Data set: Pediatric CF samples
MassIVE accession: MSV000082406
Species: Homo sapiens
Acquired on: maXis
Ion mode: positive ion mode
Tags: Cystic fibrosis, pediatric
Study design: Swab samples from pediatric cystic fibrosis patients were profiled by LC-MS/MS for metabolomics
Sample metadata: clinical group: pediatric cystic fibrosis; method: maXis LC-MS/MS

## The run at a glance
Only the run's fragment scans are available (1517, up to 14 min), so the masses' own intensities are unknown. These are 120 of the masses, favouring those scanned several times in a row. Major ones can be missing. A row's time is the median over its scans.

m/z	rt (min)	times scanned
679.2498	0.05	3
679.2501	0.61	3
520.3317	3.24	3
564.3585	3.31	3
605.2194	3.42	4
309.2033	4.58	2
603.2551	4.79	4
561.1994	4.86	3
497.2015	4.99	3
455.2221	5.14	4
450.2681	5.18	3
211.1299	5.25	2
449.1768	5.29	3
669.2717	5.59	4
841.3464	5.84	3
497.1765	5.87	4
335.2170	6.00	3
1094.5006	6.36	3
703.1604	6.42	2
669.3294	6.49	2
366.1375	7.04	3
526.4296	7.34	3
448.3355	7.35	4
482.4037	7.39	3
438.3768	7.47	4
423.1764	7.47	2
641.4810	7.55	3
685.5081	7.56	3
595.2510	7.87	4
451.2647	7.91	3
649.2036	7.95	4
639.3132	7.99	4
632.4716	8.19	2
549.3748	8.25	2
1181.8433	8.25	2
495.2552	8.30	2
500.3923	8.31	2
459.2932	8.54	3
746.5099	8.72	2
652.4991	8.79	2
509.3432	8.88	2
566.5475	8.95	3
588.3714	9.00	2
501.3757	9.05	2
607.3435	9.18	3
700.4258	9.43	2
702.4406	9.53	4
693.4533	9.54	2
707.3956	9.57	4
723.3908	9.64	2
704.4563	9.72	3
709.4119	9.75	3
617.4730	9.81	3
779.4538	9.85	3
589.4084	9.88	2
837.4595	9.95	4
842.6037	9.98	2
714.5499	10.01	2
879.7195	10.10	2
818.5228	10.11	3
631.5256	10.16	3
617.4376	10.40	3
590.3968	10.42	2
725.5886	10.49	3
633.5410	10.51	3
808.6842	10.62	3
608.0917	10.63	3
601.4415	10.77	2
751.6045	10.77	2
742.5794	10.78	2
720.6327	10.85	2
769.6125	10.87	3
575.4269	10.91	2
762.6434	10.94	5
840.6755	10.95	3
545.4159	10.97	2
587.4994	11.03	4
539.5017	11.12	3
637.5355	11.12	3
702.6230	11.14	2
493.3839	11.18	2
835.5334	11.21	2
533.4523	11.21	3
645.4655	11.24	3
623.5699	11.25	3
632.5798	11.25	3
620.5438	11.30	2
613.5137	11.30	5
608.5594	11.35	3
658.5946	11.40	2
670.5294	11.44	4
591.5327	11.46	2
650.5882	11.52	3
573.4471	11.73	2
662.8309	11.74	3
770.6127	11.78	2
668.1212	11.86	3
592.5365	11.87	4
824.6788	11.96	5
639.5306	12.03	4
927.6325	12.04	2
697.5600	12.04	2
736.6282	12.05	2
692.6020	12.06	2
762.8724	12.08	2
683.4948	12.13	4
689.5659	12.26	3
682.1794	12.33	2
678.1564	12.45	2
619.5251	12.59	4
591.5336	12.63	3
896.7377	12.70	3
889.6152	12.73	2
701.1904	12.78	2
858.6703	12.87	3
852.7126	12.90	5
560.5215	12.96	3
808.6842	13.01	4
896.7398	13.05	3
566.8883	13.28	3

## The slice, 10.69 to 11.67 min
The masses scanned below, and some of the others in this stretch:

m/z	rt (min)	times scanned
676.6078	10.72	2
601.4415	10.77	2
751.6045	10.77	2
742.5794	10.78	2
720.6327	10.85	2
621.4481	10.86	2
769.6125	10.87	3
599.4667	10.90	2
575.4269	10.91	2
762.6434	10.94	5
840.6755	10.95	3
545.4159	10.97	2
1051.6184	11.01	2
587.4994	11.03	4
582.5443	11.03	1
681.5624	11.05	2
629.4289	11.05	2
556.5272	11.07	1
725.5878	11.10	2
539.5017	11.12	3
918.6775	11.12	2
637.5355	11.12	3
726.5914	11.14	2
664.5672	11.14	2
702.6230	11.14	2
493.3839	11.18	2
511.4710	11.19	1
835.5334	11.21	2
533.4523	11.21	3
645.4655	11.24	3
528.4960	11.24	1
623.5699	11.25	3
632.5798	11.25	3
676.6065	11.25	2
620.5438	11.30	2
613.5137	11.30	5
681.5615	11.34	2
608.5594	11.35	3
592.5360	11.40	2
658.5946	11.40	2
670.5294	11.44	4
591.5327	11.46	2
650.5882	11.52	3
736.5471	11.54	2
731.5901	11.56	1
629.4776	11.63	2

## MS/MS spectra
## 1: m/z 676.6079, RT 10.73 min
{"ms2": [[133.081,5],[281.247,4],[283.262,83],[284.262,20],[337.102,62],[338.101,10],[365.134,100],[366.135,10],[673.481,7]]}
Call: Ion formula probably C39H82NO7+.

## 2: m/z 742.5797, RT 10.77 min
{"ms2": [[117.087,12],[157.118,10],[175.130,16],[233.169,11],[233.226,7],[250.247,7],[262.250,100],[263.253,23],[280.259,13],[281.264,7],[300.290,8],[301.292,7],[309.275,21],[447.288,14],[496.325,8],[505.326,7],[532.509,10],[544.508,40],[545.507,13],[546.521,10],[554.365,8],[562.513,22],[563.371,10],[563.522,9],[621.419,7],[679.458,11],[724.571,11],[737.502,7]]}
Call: Composition C42H80NO9+; not identified further. Much of the strong signal is not assigned to this ion.

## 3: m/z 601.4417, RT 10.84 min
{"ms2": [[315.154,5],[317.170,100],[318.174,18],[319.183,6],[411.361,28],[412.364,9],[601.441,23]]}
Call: Ion formula probably C37H61O6+. A better scan would help confirm this. Much of the strong signal is not assigned to this ion.

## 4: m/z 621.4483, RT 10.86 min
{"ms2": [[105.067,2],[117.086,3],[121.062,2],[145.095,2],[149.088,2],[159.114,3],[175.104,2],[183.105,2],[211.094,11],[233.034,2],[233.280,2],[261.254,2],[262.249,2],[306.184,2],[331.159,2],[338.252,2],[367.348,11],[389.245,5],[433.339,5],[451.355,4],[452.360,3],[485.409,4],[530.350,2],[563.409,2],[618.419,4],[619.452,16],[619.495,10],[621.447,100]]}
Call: Ion formula probably C38H62NaO5+. Another ion of the same compound would help confirm this.

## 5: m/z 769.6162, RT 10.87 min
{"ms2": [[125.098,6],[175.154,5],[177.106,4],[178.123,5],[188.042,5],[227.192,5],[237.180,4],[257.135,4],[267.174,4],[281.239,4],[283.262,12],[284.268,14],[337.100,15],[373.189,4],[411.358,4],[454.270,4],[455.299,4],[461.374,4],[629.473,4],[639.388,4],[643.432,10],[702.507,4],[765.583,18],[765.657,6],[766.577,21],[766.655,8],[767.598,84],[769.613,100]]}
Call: Ion formula probably C43H86NaO9+. Another ion of the same compound would help confirm this.

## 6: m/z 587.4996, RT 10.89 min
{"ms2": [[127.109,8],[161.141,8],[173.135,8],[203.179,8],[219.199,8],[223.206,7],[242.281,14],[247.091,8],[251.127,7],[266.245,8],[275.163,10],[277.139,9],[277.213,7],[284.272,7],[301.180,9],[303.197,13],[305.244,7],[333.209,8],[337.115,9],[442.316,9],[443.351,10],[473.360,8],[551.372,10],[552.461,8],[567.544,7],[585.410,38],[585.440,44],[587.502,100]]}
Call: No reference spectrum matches. No confident formula. Precursor loses H2O + NH3 to 552.461.

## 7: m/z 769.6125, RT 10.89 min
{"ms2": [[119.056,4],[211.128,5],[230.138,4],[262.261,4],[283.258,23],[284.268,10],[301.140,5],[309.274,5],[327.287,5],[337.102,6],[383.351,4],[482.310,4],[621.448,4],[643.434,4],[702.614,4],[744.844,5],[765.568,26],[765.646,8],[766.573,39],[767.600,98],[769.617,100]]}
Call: Ion formula probably C43H86NaO9+. Another ion of the same compound would help confirm this.

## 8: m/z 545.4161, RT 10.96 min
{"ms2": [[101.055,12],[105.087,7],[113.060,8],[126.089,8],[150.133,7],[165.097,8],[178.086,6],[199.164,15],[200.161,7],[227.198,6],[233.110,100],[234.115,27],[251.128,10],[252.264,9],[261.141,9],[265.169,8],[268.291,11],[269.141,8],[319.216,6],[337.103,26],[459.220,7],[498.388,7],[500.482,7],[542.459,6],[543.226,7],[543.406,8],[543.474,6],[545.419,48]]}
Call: Ion formula probably C32H58NaO5+. A better scan would help confirm this. Much of the strong signal is not assigned to this ion.

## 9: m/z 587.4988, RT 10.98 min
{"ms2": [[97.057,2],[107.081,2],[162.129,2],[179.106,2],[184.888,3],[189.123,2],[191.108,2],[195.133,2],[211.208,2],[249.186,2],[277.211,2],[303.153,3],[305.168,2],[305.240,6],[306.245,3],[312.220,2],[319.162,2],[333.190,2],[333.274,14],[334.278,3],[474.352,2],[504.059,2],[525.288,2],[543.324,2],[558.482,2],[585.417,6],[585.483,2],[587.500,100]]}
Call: Composition C36H68NaO4+; not identified further. Another ion of the same compound would help confirm this.

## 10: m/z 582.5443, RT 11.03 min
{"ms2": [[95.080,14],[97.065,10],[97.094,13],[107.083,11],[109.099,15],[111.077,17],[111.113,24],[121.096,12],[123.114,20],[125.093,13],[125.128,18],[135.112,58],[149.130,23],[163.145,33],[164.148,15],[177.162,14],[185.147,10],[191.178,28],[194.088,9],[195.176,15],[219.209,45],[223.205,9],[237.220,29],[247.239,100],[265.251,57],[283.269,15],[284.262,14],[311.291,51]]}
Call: Composition C36H72NO4+; not identified further. Much of the strong signal is not assigned to this ion.

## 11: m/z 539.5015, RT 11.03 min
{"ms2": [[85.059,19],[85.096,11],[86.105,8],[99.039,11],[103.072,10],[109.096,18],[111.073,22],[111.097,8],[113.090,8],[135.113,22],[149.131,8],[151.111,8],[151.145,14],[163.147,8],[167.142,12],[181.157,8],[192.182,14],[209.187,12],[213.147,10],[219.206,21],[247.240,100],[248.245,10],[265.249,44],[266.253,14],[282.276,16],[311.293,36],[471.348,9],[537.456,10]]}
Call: Composition C34H67O4+; not identified further. Much of the strong signal is not assigned to this ion.

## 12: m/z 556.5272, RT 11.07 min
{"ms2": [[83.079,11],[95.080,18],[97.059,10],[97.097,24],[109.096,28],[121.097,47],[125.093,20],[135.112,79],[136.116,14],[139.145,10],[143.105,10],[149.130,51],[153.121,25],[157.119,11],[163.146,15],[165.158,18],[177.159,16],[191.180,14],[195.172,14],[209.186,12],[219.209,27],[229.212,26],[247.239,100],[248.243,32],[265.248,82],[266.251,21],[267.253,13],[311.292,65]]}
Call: Ion C34H70NO4+, likely [M+NH4]+ of C34H66O4; structure open. Much of the strong signal is not assigned to this ion.

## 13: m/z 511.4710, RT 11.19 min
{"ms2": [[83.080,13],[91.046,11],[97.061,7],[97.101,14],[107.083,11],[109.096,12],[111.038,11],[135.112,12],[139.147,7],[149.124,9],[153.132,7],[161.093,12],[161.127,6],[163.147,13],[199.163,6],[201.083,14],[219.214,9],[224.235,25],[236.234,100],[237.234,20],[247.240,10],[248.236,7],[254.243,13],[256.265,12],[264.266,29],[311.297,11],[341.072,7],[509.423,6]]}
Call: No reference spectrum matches. No confident formula. By mass alone: 139.147 C10H19+, 135.112 C5H15N2O2+, 97.101 C7H13+.

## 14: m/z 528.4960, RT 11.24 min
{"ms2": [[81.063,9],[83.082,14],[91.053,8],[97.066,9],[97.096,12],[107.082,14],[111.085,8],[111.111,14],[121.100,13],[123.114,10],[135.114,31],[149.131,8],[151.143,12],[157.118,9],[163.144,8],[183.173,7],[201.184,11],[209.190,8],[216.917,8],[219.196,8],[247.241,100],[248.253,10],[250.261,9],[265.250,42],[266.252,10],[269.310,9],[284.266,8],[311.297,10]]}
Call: Ion formula probably C32H66NO4+. Much of the strong signal is not assigned to this ion.

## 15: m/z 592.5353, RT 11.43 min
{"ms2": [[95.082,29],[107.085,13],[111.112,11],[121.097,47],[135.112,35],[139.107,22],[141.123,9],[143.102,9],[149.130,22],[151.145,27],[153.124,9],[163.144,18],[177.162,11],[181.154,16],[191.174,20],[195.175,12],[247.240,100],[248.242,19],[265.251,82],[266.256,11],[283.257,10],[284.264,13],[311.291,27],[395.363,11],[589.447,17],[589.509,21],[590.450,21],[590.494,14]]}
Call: Ion formula probably C38H71O4+. What was isolated is the M+1 isotope of that ion.

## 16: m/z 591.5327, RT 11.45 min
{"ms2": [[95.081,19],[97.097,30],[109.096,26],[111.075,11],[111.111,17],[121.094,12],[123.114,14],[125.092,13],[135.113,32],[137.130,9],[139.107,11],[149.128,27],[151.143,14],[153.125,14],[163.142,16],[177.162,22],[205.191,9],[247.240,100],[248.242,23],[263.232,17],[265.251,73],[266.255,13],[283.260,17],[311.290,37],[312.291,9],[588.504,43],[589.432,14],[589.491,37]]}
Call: Ion formula probably C38H71O4+. Much of the strong signal is not assigned to this ion.

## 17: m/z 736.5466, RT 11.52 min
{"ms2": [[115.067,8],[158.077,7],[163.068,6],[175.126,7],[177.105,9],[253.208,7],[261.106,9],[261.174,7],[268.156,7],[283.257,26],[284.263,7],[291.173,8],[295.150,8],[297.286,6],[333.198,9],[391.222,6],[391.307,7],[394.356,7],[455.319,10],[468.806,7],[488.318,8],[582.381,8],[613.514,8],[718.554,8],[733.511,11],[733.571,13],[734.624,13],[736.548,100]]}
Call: Ion formula probably C44H75NNaO6+. Another ion of the same compound would help confirm this.

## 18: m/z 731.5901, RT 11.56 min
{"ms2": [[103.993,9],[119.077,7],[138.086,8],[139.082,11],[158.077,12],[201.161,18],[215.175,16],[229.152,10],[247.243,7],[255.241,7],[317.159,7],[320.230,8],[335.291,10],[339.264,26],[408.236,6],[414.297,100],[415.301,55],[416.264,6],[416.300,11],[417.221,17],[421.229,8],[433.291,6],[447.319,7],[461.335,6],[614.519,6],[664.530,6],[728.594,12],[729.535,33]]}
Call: Ion formula probably C44H79N2O6+.

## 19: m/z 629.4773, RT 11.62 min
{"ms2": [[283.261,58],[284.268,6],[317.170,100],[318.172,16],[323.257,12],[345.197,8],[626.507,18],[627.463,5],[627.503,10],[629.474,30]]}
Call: Ion formula probably C39H65O6+. A better scan would help confirm this. Much of the strong signal is not assigned to this ion.

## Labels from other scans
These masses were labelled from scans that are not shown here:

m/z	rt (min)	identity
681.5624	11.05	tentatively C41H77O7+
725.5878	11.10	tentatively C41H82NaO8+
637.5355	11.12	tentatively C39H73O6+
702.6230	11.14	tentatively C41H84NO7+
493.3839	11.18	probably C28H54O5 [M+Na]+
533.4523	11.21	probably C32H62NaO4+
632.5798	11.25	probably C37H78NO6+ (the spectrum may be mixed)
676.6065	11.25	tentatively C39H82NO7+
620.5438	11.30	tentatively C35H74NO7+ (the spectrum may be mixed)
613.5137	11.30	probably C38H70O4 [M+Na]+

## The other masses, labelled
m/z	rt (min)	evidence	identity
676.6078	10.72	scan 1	tentatively C39H82NO7+
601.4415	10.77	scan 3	tentatively C37H61O6+ (the spectrum may be mixed)
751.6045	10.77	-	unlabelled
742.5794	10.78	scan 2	probably C42H80NO9+ (the spectrum may be mixed)
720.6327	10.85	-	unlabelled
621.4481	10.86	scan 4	tentatively C38H62NaO5+
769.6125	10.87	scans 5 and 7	tentatively C43H86NaO9+
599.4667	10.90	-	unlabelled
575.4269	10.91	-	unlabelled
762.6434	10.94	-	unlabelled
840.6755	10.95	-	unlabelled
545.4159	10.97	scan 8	tentatively C32H58NaO5+ (the spectrum may be mixed)
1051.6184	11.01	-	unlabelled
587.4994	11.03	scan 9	probably C36H68NaO4+
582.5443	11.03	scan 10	probably C36H72NO4+ (the spectrum may be mixed)
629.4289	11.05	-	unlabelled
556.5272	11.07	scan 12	probably C34H66O4 [M+NH4]+ (the spectrum may be mixed)
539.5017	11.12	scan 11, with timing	probably [M+H]+ of the molecule that gives 556.5272 (C34H66O4)
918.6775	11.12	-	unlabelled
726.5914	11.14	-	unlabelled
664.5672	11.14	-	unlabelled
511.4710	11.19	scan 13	unlabelled
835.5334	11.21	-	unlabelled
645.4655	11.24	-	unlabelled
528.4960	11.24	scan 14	tentatively C32H66NO4+ (the spectrum may be mixed)
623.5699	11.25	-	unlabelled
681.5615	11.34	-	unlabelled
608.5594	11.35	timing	probably [M+NH4]+ of the molecule that gives 613.5137 (C38H70O4)
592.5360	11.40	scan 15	perhaps an isotope peak of C38H71O4+
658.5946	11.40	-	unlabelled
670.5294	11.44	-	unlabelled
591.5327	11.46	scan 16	tentatively C38H71O4+ (the spectrum may be mixed)
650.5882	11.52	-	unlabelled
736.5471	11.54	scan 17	tentatively C44H75NNaO6+
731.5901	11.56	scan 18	tentatively C44H79N2O6+
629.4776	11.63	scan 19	tentatively C39H65O6+ (the spectrum may be mixed)

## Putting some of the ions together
- At 11.07 min, 2 masses probably come from one molecule, C34H66O4: 556.5272 [M+NH4]+ and 539.5017 [M+H]+.
- At 11.30 min, 2 masses probably come from one molecule, C38H70O4: 613.5137 [M+Na]+ and 608.5594 [M+NH4]+.